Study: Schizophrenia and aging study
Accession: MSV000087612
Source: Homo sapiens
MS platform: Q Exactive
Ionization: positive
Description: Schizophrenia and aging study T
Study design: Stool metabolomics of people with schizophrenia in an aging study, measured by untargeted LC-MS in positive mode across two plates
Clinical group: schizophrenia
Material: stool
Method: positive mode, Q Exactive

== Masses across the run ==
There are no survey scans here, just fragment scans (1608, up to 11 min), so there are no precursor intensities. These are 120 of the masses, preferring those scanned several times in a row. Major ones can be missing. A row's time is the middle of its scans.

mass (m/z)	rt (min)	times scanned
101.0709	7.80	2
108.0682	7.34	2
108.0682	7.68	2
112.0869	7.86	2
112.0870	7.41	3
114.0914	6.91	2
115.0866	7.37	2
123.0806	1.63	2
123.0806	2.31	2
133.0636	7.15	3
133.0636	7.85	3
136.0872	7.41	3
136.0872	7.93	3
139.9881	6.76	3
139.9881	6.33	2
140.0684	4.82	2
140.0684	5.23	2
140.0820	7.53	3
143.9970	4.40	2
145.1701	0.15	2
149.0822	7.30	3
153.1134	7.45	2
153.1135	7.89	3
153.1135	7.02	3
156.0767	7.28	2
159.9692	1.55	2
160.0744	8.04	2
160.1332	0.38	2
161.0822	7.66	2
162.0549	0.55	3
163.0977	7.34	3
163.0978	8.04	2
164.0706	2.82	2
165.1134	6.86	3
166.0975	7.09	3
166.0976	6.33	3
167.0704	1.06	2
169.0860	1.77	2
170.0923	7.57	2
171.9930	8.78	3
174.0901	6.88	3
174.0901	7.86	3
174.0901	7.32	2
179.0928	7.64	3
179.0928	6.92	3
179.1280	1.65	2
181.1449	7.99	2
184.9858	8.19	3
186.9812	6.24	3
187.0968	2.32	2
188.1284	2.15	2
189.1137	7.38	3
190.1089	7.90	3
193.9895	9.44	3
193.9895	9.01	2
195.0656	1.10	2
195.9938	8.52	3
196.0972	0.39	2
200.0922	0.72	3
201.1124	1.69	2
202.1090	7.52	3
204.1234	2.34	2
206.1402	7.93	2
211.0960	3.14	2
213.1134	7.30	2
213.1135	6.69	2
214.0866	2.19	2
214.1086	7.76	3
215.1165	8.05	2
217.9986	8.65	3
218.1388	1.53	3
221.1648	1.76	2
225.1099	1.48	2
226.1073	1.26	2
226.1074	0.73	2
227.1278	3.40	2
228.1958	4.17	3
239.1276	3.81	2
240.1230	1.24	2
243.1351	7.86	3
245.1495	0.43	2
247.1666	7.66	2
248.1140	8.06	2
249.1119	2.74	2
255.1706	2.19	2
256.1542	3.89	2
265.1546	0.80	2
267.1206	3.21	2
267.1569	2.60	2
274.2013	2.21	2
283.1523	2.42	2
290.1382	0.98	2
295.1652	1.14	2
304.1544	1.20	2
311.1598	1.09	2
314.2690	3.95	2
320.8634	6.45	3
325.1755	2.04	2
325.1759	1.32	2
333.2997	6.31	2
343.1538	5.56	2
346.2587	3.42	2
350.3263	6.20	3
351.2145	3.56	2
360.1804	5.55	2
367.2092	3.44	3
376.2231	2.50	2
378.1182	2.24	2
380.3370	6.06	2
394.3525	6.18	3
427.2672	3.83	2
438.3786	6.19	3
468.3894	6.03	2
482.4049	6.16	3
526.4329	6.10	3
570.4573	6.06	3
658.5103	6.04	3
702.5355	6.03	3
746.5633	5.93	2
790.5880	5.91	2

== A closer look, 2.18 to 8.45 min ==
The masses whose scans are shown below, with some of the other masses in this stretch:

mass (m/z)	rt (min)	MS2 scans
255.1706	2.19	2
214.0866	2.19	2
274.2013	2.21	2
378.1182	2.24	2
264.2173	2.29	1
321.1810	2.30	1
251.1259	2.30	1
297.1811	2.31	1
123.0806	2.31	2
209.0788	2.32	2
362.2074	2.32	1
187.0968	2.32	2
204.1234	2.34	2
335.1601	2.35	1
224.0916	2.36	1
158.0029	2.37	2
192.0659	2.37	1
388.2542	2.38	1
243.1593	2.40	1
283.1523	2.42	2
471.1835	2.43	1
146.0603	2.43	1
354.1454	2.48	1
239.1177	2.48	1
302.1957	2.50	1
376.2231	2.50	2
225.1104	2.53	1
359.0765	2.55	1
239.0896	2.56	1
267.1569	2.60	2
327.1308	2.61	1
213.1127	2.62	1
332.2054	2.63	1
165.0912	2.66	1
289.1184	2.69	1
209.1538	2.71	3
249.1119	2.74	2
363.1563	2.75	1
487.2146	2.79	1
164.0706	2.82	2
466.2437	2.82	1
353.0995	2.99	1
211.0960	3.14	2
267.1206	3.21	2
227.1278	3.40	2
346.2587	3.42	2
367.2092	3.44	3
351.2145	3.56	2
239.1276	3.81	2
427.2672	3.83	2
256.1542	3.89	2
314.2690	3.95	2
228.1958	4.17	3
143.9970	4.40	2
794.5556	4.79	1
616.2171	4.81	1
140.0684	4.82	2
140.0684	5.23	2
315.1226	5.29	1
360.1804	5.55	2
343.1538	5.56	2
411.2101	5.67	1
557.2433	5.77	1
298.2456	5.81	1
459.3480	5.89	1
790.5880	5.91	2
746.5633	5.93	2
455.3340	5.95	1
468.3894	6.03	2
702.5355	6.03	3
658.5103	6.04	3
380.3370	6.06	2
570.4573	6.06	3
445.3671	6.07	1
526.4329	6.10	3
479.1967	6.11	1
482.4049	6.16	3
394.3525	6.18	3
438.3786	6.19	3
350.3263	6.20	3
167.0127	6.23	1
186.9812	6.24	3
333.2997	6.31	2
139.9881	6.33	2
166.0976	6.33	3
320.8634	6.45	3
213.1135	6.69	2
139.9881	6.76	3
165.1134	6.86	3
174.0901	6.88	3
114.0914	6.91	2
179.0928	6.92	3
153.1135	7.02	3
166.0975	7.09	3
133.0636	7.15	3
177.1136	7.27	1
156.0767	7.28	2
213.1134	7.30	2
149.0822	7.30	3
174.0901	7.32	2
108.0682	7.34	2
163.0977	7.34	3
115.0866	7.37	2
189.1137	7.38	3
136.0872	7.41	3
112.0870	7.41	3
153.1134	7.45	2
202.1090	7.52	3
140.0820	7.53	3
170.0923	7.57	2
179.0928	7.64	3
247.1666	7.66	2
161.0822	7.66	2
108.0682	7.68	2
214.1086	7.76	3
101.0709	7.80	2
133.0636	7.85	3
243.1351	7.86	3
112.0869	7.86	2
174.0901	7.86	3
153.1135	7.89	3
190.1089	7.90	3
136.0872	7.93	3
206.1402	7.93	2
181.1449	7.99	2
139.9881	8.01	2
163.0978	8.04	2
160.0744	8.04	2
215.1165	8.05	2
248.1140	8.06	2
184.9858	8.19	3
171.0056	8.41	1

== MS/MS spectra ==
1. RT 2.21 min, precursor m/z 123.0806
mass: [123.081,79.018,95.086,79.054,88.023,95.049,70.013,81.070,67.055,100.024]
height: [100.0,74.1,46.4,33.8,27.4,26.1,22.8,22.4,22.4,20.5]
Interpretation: Ion C8H11O+, likely [M+H]+ of C8H10O; structure open.
Peaks:
  67.055 = C5H7+ (loss of C3H4O)
  79.018 = C5H3O+ (loss of C3H8)
  79.054 = C6H7+ (loss of C2H4O)
  81.070 = C6H9+ (loss of C2H2O)
  95.049 = C6H7O+ (loss of C2H4)
  95.086 = C7H11+ (loss of CO)
  123.081 = C8H11O+ precursor

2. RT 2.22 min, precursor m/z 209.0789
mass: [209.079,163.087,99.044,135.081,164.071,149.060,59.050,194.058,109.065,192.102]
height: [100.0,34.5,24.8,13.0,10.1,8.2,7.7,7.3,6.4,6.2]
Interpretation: Low-mass fragments fit 109.065 C7H9O+, 99.044 C5H7O2+, 59.050 C3H7O+.

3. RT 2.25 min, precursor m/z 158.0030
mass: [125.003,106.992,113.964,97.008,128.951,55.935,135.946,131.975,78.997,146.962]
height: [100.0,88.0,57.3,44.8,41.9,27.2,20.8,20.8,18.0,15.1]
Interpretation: Probably not a sample metabolite as such: iron adduct ion, FeC5H10O2+. This scan alone may not settle the call.

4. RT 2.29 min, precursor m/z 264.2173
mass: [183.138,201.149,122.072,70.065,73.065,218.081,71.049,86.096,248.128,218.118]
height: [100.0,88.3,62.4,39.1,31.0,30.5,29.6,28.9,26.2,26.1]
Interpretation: Ion formula probably C13H30NO4+. This scan alone may not settle the call.

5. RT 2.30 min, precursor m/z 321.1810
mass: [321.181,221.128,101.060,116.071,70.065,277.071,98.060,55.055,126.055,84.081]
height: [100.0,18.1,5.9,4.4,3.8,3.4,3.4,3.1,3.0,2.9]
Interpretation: Low-mass fragments fit 126.055 C6H8NO2+, 116.071 C5H10NO2+, 101.060 C5H9O2+, 98.060 C5H8NO+, 84.081 C5H10N+, 70.065 C4H8N+, 55.055 C4H7+. Commonly read as 84.081 (lysine or pipecolate immonium), 70.065 (proline immonium), though other structures fit. Tentative formulas, best first: C17H25N2O4+, score 0.46.

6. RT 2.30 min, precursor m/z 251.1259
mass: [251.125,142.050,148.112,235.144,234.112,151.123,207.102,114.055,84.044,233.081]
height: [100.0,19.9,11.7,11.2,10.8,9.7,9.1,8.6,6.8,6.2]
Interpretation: Low-mass fragments fit 148.112 C10H14N+, 114.055 C5H8NO2+, 84.044 C4H6NO+. Commonly read as 84.044 (glutamate or glutamine fragment), though other structures fit.

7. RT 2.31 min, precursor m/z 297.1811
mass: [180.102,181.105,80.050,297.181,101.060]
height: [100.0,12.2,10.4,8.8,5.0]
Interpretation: Ion formula probably C15H25N2O4+. Another ion of the same compound would help confirm this.
Peaks:
  80.050 = C5H6N+
  101.060 = C5H9O2+
  180.102 = C10H14NO2+
  297.181 = C15H25N2O4+ precursor

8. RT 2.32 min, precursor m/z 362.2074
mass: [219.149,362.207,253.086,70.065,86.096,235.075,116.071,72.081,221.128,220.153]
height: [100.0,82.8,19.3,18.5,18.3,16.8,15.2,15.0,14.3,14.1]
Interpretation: Ion formula probably C19H28N3O4+.
Peaks:
  70.065 = C4H8N+
  72.081 = C4H10N+
  86.096 = C5H12N+
  116.071 = C5H10NO2+
  219.149 = C13H19N2O+
  221.128 = C12H17N2O2+
  362.207 = C19H28N3O4+ precursor
Ranked candidates for C19H27N3O4 [M+H]+:
  Phe-Val-Pro, CC(C)C(NC(=O)C(N)Cc1ccccc1)C(=O)N1CCCC1C(=O)O: 6%
  Val-Phe-Pro, CC(C)C(N)C(=O)NC(Cc1ccccc1)C(=O)N1CCCC1C(=O)O: 5%
  not listed: 89%

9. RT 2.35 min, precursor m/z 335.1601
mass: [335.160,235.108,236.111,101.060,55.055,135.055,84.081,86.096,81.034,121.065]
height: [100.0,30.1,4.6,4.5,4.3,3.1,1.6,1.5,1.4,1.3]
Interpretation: The ion is C17H23N2O5+. This scan alone may not settle the call.
Peaks:
  55.055 = C4H7+
  81.034 = C5H5O+
  84.081 = C5H10N+
  86.096 = C5H12N+
  101.060 = C5H9O2+
  121.065 = C8H9O+
  135.055 = C7H7N2O+
  235.108 = C12H15N2O3+
  335.160 = C17H23N2O5+ precursor

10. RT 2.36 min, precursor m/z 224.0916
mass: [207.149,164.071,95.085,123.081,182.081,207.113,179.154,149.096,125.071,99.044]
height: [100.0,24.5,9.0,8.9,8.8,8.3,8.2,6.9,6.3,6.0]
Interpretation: Ion C11H14NO4+, likely [M+H]+ of C11H13NO4; structure open. Much of the strong signal is not assigned to this ion.

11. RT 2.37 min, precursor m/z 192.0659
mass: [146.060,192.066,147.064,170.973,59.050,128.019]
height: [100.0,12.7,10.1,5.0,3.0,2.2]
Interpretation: Tentatively 5-hydroxyindole-3-acetic acid, O=C(O)Cc1c[nH]c2ccc(O)cc12 (C10H9NO3, [M+H]+).
Peaks:
  146.060 = C9H8NO+ (loss of CH2O2)
  192.066 = C10H10NO3+ precursor
Ranked candidates for C10H9NO3 [M+H]+:
  5-hydroxyindole-3-acetic acid, O=C(O)Cc1c[nH]c2ccc(O)cc12: 56%
  (2-oxo-2,3-dihydro-1H-indol-3-yl)acetic acid, O=C(O)CC1C(O)=Nc2ccccc21: 7%
  not listed: 37%

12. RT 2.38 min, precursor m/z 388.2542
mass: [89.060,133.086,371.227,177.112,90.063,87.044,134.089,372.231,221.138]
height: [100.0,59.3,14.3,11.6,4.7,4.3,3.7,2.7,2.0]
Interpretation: Likely Octaethylene glycol, OCCOCCOCCOCCOCCOCCOCCOCCO (C16H34O9, [M+NH4]+).
Peaks:
  87.044 = C4H7O2+
  89.060 = C4H9O2+ from *CCOCCO
  133.086 = C6H13O3+ from *CCOCCOCCO
  177.112 = C8H17O4+ from *CCOCCOCCOCCO
  371.227 = C16H35O9+ (loss of NH3)
Ranked candidates for C16H34O9 [M+NH4]+:
  Octaethylene glycol, OCCOCCOCCOCCOCCOCCOCCOCCO: 90%
  not listed: 10%

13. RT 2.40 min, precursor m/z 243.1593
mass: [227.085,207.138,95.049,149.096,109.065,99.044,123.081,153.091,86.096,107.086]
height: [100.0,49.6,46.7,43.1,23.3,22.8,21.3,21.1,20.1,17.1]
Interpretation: Neutral losses: 2 H2O to 207.138. Low-mass fragments fit 123.081 C8H11O+, 109.065 C7H9O+, 107.086 C8H11+, 95.049 C6H7O+, 86.096 C5H12N+. Commonly read as 86.096 (leucine or isoleucine immonium), though other structures fit.

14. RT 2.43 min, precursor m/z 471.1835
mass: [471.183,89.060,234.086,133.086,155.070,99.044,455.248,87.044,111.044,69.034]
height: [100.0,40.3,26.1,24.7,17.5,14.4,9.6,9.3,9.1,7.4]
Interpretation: Low-mass fragments fit 133.086 C6H13O3+, 111.044 C6H7O2+, 99.044 C5H7O2+, 89.060 C4H9O2+, 87.044 C4H7O2+, 69.034 C4H5O+. Commonly read as 133.086 (polyethylene glycol unit), 89.060 (polyethylene glycol unit), though other structures fit.

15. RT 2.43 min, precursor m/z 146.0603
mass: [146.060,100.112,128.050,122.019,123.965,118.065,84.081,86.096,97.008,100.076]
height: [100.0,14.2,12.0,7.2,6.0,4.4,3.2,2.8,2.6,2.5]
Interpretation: The ion is C9H8NO+. This scan alone may not settle the call.

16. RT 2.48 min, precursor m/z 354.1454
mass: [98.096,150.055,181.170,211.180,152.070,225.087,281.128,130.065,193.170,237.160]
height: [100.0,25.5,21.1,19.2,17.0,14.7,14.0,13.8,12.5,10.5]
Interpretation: Ion formula probably C19H20N3O4+.
Peaks:
  98.096 = C6H12N+
  130.065 = C9H8N+
  150.055 = C8H8NO2+
  152.070 = C8H10NO2+
  225.087 = C10H13N2O4+
  281.128 = C17H17N2O2+ (loss of C2H3NO2)
Ranked candidates for C19H19N3O4 [M+H]+:
  Cc1ncc(CO)c(C2NC(C(=O)O)Cc3c2[nH]c2ccccc32)c1O: 44%
  not listed: 56%

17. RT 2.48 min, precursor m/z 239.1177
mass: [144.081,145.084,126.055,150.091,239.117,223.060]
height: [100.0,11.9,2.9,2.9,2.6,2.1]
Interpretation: Ion formula probably C15H15N2O+.
Peaks:
  144.081 = C10H10N+ (loss of C5H5NO)
  239.117 = C15H15N2O+ precursor
Ranked candidates for C15H14N2O [M+H]+:
  O=c1ccccn1CCc1c[nH]c2ccccc12 (in silico): 11%
  1-[2-(1H-indol-3-yl)ethyl]pyrrole-2-carbaldehyde, O=Cc1cccn1CCc1c[nH]c2ccccc12: 5%
  not listed: 84%

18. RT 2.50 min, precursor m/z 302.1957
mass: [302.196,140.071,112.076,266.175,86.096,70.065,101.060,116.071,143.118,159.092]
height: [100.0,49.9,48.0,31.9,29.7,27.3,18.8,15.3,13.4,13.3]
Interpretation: Ion formula probably C15H28NO5+. This scan alone may not settle the call.
Peaks:
  101.060 = C5H9O2+
  266.175 = C15H24NO3+ (loss of 2 H2O)
  302.196 = C15H28NO5+ precursor

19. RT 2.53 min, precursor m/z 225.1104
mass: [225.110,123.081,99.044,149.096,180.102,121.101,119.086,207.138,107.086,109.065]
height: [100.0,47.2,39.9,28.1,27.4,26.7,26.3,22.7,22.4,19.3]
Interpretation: Ion formula probably C10H18NaO4+. This spectrum alone may not be enough to confirm it.
Peaks:
  99.044 = C5H7O2+
  107.086 = C8H11+
  109.065 = C7H9O+
  119.086 = C9H11+
  121.101 = C9H13+
  123.081 = C8H11O+
  149.096 = C10H13O+
  225.110 = C10H18NaO4+ precursor

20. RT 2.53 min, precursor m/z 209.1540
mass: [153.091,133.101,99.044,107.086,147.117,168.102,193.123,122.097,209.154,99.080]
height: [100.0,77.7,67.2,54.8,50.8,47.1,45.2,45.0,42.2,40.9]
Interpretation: Ion C13H21O2+, likely [M+H]+ of C13H20O2; structure open.
Peaks:
  99.044 = C5H7O2+
  99.080 = C6H11O+
  107.086 = C8H11+
  133.101 = C10H13+ (loss of C3H8O2)
  147.117 = C11H15+ (loss of C2H6O2)
  153.091 = C9H13O2+ (loss of C4H8)
  193.123 = C12H17O2+ (loss of CH4)
  209.154 = C13H21O2+ precursor

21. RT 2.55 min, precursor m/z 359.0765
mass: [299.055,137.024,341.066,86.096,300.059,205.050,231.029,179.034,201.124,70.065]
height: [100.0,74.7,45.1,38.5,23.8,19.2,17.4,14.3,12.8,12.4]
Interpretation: Neutral losses: H2O to 341.066, C2H4O2 to 299.055. Low-mass fragments fit 86.096 C5H12N+, 70.065 C4H8N+. Commonly read as 86.096 (leucine or isoleucine immonium), though other structures fit.

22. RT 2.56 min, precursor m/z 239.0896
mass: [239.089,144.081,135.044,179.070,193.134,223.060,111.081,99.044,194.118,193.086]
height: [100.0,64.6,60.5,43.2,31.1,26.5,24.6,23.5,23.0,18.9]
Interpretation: Ion formula probably C10H16NaO5+. Another ion of the same compound would help confirm this.

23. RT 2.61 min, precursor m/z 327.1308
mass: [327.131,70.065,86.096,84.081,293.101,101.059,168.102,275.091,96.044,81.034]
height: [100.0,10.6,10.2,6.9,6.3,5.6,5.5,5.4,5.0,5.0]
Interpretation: Low-mass fragments fit 86.096 C5H12N+, 84.081 C5H10N+, 81.034 C5H5O+, 70.065 C4H8N+. Commonly read as 86.096 (leucine or isoleucine immonium), 84.081 (lysine or pipecolate immonium), 70.065 (proline immonium), though other structures fit.

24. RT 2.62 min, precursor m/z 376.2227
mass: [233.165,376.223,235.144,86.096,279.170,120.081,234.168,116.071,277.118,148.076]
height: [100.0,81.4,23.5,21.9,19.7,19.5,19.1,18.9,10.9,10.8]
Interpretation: Ion C20H30N3O4+, likely [M+H]+ of C20H29N3O4; structure open.
Peaks:
  86.096 = C5H12N+
  116.071 = C5H10NO2+
  120.081 = C8H10N+
  148.076 = C9H10NO+
  233.165 = C14H21N2O+
  235.144 = C13H19N2O2+
  277.118 = C14H17N2O4+ (loss of C6H13N)
  279.170 = C15H23N2O3+ (loss of C5H7NO)
  376.223 = C20H30N3O4+ precursor
Ranked candidates for C20H29N3O4 [M+H]+:
  Phe-Ile-Pro, CCC(C)C(NC(=O)C(N)Cc1ccccc1)C(=O)N1CCCC1C(=O)O: 5%
  Leu-Phe-Pro, CC(C)CC(N)C(=O)NC(Cc1ccccc1)C(=O)N1CCCC1C(=O)O: 4%
  Phe-Leu-Pro, CC(C)CC(NC(=O)C(N)Cc1ccccc1)C(=O)N1CCCC1C(=O)O: 4%
  Ile-Phe-Pro, CCC(C)C(N)C(=O)NC(Cc1ccccc1)C(=O)N1CCCC1C(=O)O: 4%
  not listed: 83%

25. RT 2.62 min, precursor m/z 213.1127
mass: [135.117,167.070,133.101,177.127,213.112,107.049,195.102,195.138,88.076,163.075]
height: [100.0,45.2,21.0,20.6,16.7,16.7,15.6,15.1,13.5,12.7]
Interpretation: Ion C11H17O4+, likely [M+H]+ of C11H16O4; structure open.
Peaks:
  107.049 = C7H7O+
  133.101 = C10H13+ (loss of CH4O4)
  135.117 = C10H15+ (loss of CH2O4)
  163.075 = C10H11O2+
  167.070 = C9H11O3+ (loss of C2H6O)
  195.102 = C11H15O3+ (loss of H2O)
  213.112 = C11H17O4+ precursor
Ranked candidates for C11H16O4 [M+H]+:
  4-(3-hydroxypropyl)-2,6-dimethoxyphenol, COc1cc(CCCO)cc(OC)c1O: 15%
  not listed: 85%

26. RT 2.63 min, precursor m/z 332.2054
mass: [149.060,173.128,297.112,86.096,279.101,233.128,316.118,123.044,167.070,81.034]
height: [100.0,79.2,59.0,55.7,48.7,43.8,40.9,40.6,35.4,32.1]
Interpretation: Low-mass fragments fit 123.044 C7H7O2+, 86.096 C5H12N+, 81.034 C5H5O+. Commonly read as 86.096 (leucine or isoleucine immonium), though other structures fit.

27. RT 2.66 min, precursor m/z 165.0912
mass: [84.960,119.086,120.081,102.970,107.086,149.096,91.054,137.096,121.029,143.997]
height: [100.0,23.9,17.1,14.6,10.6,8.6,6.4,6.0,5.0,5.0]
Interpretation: Neutral losses: CH2O2 to 119.086. Low-mass fragments fit 149.096 C10H13O+, 137.096 C9H13O+, 120.081 C8H10N+, 119.086 C9H11+, 107.086 C8H11+, 91.054 C7H7+. Commonly read as 120.081 (phenylalanine immonium), though other structures fit.

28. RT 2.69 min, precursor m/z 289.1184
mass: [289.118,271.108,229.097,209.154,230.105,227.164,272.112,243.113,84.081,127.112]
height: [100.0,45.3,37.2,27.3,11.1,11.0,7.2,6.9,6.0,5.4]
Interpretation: Ion C15H17N2O4+, likely [M+H]+ of C15H16N2O4; structure open.
Peaks:
  84.081 = C5H10N+
  229.097 = C13H13N2O2+ (loss of C2H4O2)
  230.105 = C13H14N2O2+•
  243.113 = C14H15N2O2+ (loss of CH2O2)
  271.108 = C15H15N2O3+ (loss of H2O)
  289.118 = C15H17N2O4+ precursor

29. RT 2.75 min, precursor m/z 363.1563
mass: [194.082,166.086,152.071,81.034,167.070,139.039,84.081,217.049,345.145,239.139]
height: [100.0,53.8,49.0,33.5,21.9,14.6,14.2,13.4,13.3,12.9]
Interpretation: Ion formula probably C18H23N2O6+.
Peaks:
  81.034 = C5H5O+
  84.081 = C5H10N+
  139.039 = C7H7O3+
  152.071 = C8H10NO2+
  166.086 = C9H12NO2+
  167.070 = C9H11O3+
  194.082 = C10H12NO3+
  217.049 = C12H9O4+
  239.139 = C12H19N2O3+
  345.145 = C18H21N2O5+ (loss of H2O)

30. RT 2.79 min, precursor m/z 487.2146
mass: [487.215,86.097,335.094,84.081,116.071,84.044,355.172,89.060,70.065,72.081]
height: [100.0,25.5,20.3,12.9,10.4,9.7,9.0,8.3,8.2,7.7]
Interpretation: Neutral losses: C5H8O4 to 355.172. Low-mass fragments fit 116.071 C5H10NO2+, 89.060 C4H9O2+, 86.097 C5H12N+, 84.081 C5H10N+, 84.044 C4H6NO+, 72.081 C4H10N+, 70.065 C4H8N+. Commonly read as 89.060 (polyethylene glycol unit), 86.097 (leucine or isoleucine immonium), 84.081 (lysine or pipecolate immonium), though other structures fit.

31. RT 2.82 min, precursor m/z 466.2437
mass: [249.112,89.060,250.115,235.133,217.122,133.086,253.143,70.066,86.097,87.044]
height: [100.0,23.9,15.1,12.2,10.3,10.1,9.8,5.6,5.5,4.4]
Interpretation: Ion C24H36NO8+, likely [M+NH4]+ of C24H32O8; structure open.
Peaks:
  87.044 = C4H7O2+
  89.060 = C4H9O2+
  133.086 = C6H13O3+
  217.122 = C14H17O2+
  235.133 = C14H19O3+
  249.112 = C14H17O4+
  253.143 = C14H21O4+

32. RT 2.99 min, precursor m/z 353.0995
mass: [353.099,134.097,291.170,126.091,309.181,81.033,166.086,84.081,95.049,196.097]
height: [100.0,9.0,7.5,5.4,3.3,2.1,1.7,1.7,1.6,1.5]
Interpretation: Low-mass fragments fit 134.097 C9H12N+, 126.091 C7H12NO+, 84.081 C5H10N+, 81.033 C5H5O+. Commonly read as 84.081 (lysine or pipecolate immonium), though other structures fit.

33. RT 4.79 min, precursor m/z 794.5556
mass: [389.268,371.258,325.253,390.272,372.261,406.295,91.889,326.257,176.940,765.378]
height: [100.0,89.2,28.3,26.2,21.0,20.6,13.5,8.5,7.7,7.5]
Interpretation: Ion C48H76NO8+, likely [2M+NH4]+ of C24H36O4; structure open. Likely class: Steroids and steroid derivatives. Another ion of the same compound would help confirm this.
Peaks:
  325.253 = C23H33O+
  371.258 = C24H35O3+
  389.268 = C24H37O4+
  406.295 = C24H40NO4+

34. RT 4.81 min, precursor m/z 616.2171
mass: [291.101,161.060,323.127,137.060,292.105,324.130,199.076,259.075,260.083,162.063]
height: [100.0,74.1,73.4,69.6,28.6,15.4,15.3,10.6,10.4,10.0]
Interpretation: Likely Quiquesetinerviusin a, COc1cc(C2Oc3c(OC)cc(C=CCOC(=O)c4ccc(O)cc4)cc3C2COC(=O)c2ccc(O)cc2)ccc1O (C34H30O10, [M+NH4]+).
Peaks:
  137.060 = C8H9O2+
  161.060 = C10H9O2+
  199.076 = C13H11O2+
  259.075 = C18H11O2+
  260.083 = C18H12O2+•
  291.101 = C19H15O3+
  323.127 = C20H19O4+
Ranked candidates for C34H30O10 [M+NH4]+:
  Quiquesetinerviusin a, COc1cc(C2Oc3c(OC)cc(C=CCOC(=O)c4ccc(O)cc4)cc3C2COC(=O)c2ccc(O)cc2)ccc1O: 75%
  not listed: 25%

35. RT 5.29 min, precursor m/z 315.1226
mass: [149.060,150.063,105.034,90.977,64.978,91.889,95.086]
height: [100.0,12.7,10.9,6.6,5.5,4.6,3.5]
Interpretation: Ion C18H19O5+, likely [M+H]+ of C18H18O5; structure open. This scan alone may not settle the call.
Peaks:
  105.034 = C7H5O+
  149.060 = C9H9O2+
Ranked candidates for C18H18O5 [M+H]+:
  Diethylene glycol dibenzoate, O=C(OCCOCCOC(=O)c1ccccc1)c1ccccc1: 23%
  not listed: 77%

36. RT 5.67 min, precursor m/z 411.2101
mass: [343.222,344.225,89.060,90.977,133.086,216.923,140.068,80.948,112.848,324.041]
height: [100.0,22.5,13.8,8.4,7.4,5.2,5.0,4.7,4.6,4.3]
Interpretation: Low-mass fragments fit 133.086 C6H13O3+, 89.060 C4H9O2+.

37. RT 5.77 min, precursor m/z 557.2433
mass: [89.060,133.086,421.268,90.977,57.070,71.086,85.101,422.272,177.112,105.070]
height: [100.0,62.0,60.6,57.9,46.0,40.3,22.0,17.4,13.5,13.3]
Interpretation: Low-mass fragments fit 133.086 C6H13O3+, 105.070 C8H9+, 89.060 C4H9O2+, 85.101 C6H13+, 71.086 C5H11+, 57.070 C4H9+. Commonly read as 133.086 (polyethylene glycol unit), 89.060 (polyethylene glycol unit), though other structures fit.

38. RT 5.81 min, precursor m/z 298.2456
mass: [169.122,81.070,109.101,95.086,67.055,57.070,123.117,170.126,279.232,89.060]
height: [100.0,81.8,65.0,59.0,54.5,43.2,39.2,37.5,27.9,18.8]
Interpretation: The ion is C18H33O3+. The selected precursor is its M+1 isotope peak.

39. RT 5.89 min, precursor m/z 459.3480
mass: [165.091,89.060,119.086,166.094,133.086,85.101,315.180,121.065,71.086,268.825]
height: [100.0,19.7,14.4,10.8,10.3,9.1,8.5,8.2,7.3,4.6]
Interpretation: Ion C29H47O4+, likely [M+H]+ of C29H46O4; structure open. Likely class: Prenol lipids.
Peaks:
  71.086 = C5H11+
  85.101 = C6H13+
  119.086 = C9H11+
  121.065 = C8H9O+
  165.091 = C10H13O2+

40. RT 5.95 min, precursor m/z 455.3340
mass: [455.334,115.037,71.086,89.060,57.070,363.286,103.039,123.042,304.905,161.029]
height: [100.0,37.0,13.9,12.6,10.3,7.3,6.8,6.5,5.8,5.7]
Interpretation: Ion C24H48NaO6+, likely [M+Na]+ of C24H48O6; structure open. This scan alone may not settle the call.
Peaks:
  57.070 = C4H9+
  71.086 = C5H11+
  103.039 = C4H7O3+
  115.037 = C3H8NaO3+
  123.042 = C5H8NaO2+
  363.286 = C21H40NaO3+ (loss of C3H8O3)
  455.334 = C24H48NaO6+ precursor

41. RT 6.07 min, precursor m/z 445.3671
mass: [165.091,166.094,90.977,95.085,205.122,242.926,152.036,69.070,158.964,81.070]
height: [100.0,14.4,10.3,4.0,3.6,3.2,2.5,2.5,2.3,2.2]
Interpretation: Ion formula probably C29H49O3+. Another ion of the same compound would help confirm this.
Peaks:
  165.091 = C10H13O2+

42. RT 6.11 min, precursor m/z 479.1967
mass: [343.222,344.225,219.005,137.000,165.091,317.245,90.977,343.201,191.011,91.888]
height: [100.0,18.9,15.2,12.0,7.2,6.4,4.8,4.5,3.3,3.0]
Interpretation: No confident match or formula.

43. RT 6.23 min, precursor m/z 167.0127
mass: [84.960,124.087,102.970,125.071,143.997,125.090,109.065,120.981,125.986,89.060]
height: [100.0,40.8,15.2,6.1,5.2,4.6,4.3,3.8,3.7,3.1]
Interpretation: Probably not a sample metabolite as such: calcium adduct ion, CaC5H7N2O2+.

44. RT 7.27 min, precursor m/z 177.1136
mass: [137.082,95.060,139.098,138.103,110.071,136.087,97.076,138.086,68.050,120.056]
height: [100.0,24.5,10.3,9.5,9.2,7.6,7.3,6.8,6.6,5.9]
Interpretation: Ion C9H13N4+, likely [M+H]+ of C9H12N4; structure open. This scan alone may not settle the call.
Peaks:
  68.050 = C4H6N+
  95.060 = C5H7N2+ (loss of C4H6N2)
  97.076 = C5H9N2+ (loss of C4H4N2)
  110.071 = C5H8N3+ (loss of C4H5N)
  120.056 = C6H6N3+ (loss of C3H7N)
  136.087 = C7H10N3+ (loss of C2H3N)
  137.082 = C6H9N4+ (loss of C3H4)
  138.103 = C7H12N3+ (loss of C2HN)
  139.098 = C6H11N4+ (loss of C3H2)

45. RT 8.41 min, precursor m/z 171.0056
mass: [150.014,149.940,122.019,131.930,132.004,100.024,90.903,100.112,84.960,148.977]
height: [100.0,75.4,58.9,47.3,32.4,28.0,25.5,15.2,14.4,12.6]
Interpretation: Reads as inorganic or metal-containing ion. This scan alone may not settle the call.

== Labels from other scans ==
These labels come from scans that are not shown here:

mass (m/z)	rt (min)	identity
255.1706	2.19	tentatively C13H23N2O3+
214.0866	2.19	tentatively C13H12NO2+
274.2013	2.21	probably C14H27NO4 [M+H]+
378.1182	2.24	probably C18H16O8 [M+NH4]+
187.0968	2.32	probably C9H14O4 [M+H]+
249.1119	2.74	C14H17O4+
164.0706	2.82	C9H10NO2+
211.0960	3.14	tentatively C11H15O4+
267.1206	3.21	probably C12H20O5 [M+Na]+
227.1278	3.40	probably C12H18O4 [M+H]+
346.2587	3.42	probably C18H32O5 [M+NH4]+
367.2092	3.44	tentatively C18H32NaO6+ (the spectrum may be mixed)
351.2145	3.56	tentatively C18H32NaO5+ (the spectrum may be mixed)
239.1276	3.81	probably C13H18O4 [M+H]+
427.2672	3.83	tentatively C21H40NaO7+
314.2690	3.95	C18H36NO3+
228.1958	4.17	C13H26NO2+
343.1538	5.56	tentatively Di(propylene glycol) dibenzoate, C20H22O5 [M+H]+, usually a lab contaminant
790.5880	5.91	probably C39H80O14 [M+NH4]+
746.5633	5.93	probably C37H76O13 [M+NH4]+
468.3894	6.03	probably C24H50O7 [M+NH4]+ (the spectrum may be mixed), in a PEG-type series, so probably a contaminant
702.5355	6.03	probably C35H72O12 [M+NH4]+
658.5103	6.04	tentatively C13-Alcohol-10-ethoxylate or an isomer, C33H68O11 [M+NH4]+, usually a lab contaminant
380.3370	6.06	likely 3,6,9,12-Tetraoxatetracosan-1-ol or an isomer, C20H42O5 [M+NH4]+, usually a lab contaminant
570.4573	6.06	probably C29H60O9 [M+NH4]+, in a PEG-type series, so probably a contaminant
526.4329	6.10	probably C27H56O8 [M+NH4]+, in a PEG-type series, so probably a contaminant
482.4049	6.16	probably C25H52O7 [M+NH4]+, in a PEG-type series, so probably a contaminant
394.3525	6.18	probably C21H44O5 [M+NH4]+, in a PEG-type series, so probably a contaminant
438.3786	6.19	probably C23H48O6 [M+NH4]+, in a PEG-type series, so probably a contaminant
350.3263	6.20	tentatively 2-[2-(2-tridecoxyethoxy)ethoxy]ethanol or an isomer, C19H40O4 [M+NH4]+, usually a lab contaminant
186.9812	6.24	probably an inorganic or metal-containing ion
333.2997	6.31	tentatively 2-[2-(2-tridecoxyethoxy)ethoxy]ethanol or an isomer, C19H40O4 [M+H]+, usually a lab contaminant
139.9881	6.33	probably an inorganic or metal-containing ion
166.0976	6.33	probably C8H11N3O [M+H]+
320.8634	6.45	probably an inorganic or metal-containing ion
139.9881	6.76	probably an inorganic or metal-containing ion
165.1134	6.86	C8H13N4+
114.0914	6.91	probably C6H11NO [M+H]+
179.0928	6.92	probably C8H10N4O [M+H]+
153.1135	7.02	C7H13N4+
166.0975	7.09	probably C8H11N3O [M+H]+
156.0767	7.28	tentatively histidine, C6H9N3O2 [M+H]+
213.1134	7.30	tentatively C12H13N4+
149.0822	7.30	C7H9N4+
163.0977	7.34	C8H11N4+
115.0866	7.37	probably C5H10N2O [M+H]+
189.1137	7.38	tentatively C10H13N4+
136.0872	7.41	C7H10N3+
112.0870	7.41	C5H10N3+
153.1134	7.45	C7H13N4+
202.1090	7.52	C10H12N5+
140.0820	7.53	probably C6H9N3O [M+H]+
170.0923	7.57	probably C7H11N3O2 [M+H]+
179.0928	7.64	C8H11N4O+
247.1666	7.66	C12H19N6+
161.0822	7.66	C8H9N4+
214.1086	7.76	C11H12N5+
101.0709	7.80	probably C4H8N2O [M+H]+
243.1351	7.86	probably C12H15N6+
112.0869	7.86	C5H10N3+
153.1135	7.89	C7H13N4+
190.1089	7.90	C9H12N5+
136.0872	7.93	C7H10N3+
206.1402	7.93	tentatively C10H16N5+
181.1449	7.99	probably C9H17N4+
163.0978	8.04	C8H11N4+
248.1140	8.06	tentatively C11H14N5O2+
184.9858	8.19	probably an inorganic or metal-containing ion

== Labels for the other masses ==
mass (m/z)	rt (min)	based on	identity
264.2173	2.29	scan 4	tentatively C13H30NO4+
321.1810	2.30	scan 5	unknown
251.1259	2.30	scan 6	unknown
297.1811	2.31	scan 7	tentatively C15H25N2O4+
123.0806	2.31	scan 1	probably C8H10O [M+H]+
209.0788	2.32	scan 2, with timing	probably [M+Na]+ of the molecule that gives 187.0968 (C9H14O4)
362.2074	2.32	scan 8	tentatively C19H28N3O4+
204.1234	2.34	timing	probably [M+NH4]+ of the molecule that gives 187.0968 (C9H14O4)
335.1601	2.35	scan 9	probably C17H23N2O5+
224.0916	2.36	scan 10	probably C11H13NO4 [M+H]+ (the spectrum may be mixed)
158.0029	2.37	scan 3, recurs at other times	probably an iron adduct ion (perhaps background, or a peak's tail)
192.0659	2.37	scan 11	tentatively 5-hydroxyindole-3-acetic acid, C10H9NO3 [M+H]+
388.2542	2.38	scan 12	likely Octaethylene glycol, C16H34O9 [M+NH4]+, usually a lab contaminant
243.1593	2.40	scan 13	unknown
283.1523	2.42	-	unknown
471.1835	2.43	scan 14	unknown
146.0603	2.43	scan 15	probably C9H8NO+
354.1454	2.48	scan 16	tentatively C19H20N3O4+
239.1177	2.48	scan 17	tentatively C15H15N2O+
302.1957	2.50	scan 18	tentatively C15H28NO5+
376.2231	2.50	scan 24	probably C20H29N3O4 [M+H]+
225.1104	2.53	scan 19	tentatively C10H18NaO4+
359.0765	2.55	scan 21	unknown
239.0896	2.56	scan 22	tentatively C10H16NaO5+
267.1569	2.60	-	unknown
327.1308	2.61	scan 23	unknown
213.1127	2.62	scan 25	probably C11H16O4 [M+H]+
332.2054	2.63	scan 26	unknown
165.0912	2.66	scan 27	unknown
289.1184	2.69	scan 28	probably C15H16N2O4 [M+H]+
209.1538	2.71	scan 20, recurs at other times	probably C13H20O2 [M+H]+ (perhaps background, or a peak's tail)
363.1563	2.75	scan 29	tentatively C18H23N2O6+
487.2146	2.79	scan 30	unknown
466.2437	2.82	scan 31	probably C24H32O8 [M+NH4]+
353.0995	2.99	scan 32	unknown
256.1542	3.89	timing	probably [M+NH4]+ of the molecule that gives 239.1276 (C13H18O4)
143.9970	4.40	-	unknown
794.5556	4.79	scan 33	probably C24H36O4 [2M+NH4]+
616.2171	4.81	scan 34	likely Quiquesetinerviusin a, C34H30O10 [M+NH4]+
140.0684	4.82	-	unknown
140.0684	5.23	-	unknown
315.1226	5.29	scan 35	probably C18H18O5 [M+H]+
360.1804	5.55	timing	probably [M+NH4]+ of the molecule that gives 343.1538 (tentatively Di(propylene glycol) dibenzoate), usually a lab contaminant
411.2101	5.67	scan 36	unknown
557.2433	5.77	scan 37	unknown
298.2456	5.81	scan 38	perhaps an isotope peak of C18H33O3+
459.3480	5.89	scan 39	probably C29H46O4 [M+H]+
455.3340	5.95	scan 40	probably C24H48O6 [M+Na]+
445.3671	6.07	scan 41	tentatively C29H49O3+
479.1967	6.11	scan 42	unknown
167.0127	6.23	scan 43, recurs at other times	probably a calcium adduct ion (perhaps background, or a peak's tail)
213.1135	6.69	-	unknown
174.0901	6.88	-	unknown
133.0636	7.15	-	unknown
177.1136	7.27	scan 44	probably C9H12N4 [M+H]+
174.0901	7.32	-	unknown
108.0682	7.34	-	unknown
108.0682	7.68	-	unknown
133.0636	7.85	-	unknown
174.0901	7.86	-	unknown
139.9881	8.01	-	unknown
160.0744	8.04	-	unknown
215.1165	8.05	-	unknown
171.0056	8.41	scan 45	probably an inorganic or metal-containing ion

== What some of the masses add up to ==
- At 2.32 min, 3 masses probably come from one molecule, C9H14O4: 187.0968 [M+H]+, 209.0788 [M+Na]+ and 204.1234 [M+NH4]+.
- At 3.81 min, 2 masses probably come from one molecule, C13H18O4: 239.1276 [M+H]+ and 256.1542 [M+NH4]+.
- At 5.56 min, 2 masses probably come from one molecule, tentatively Di(propylene glycol) dibenzoate (C20H22O5), usually a lab contaminant: 343.1538 [M+H]+ and 360.1804 [M+NH4]+.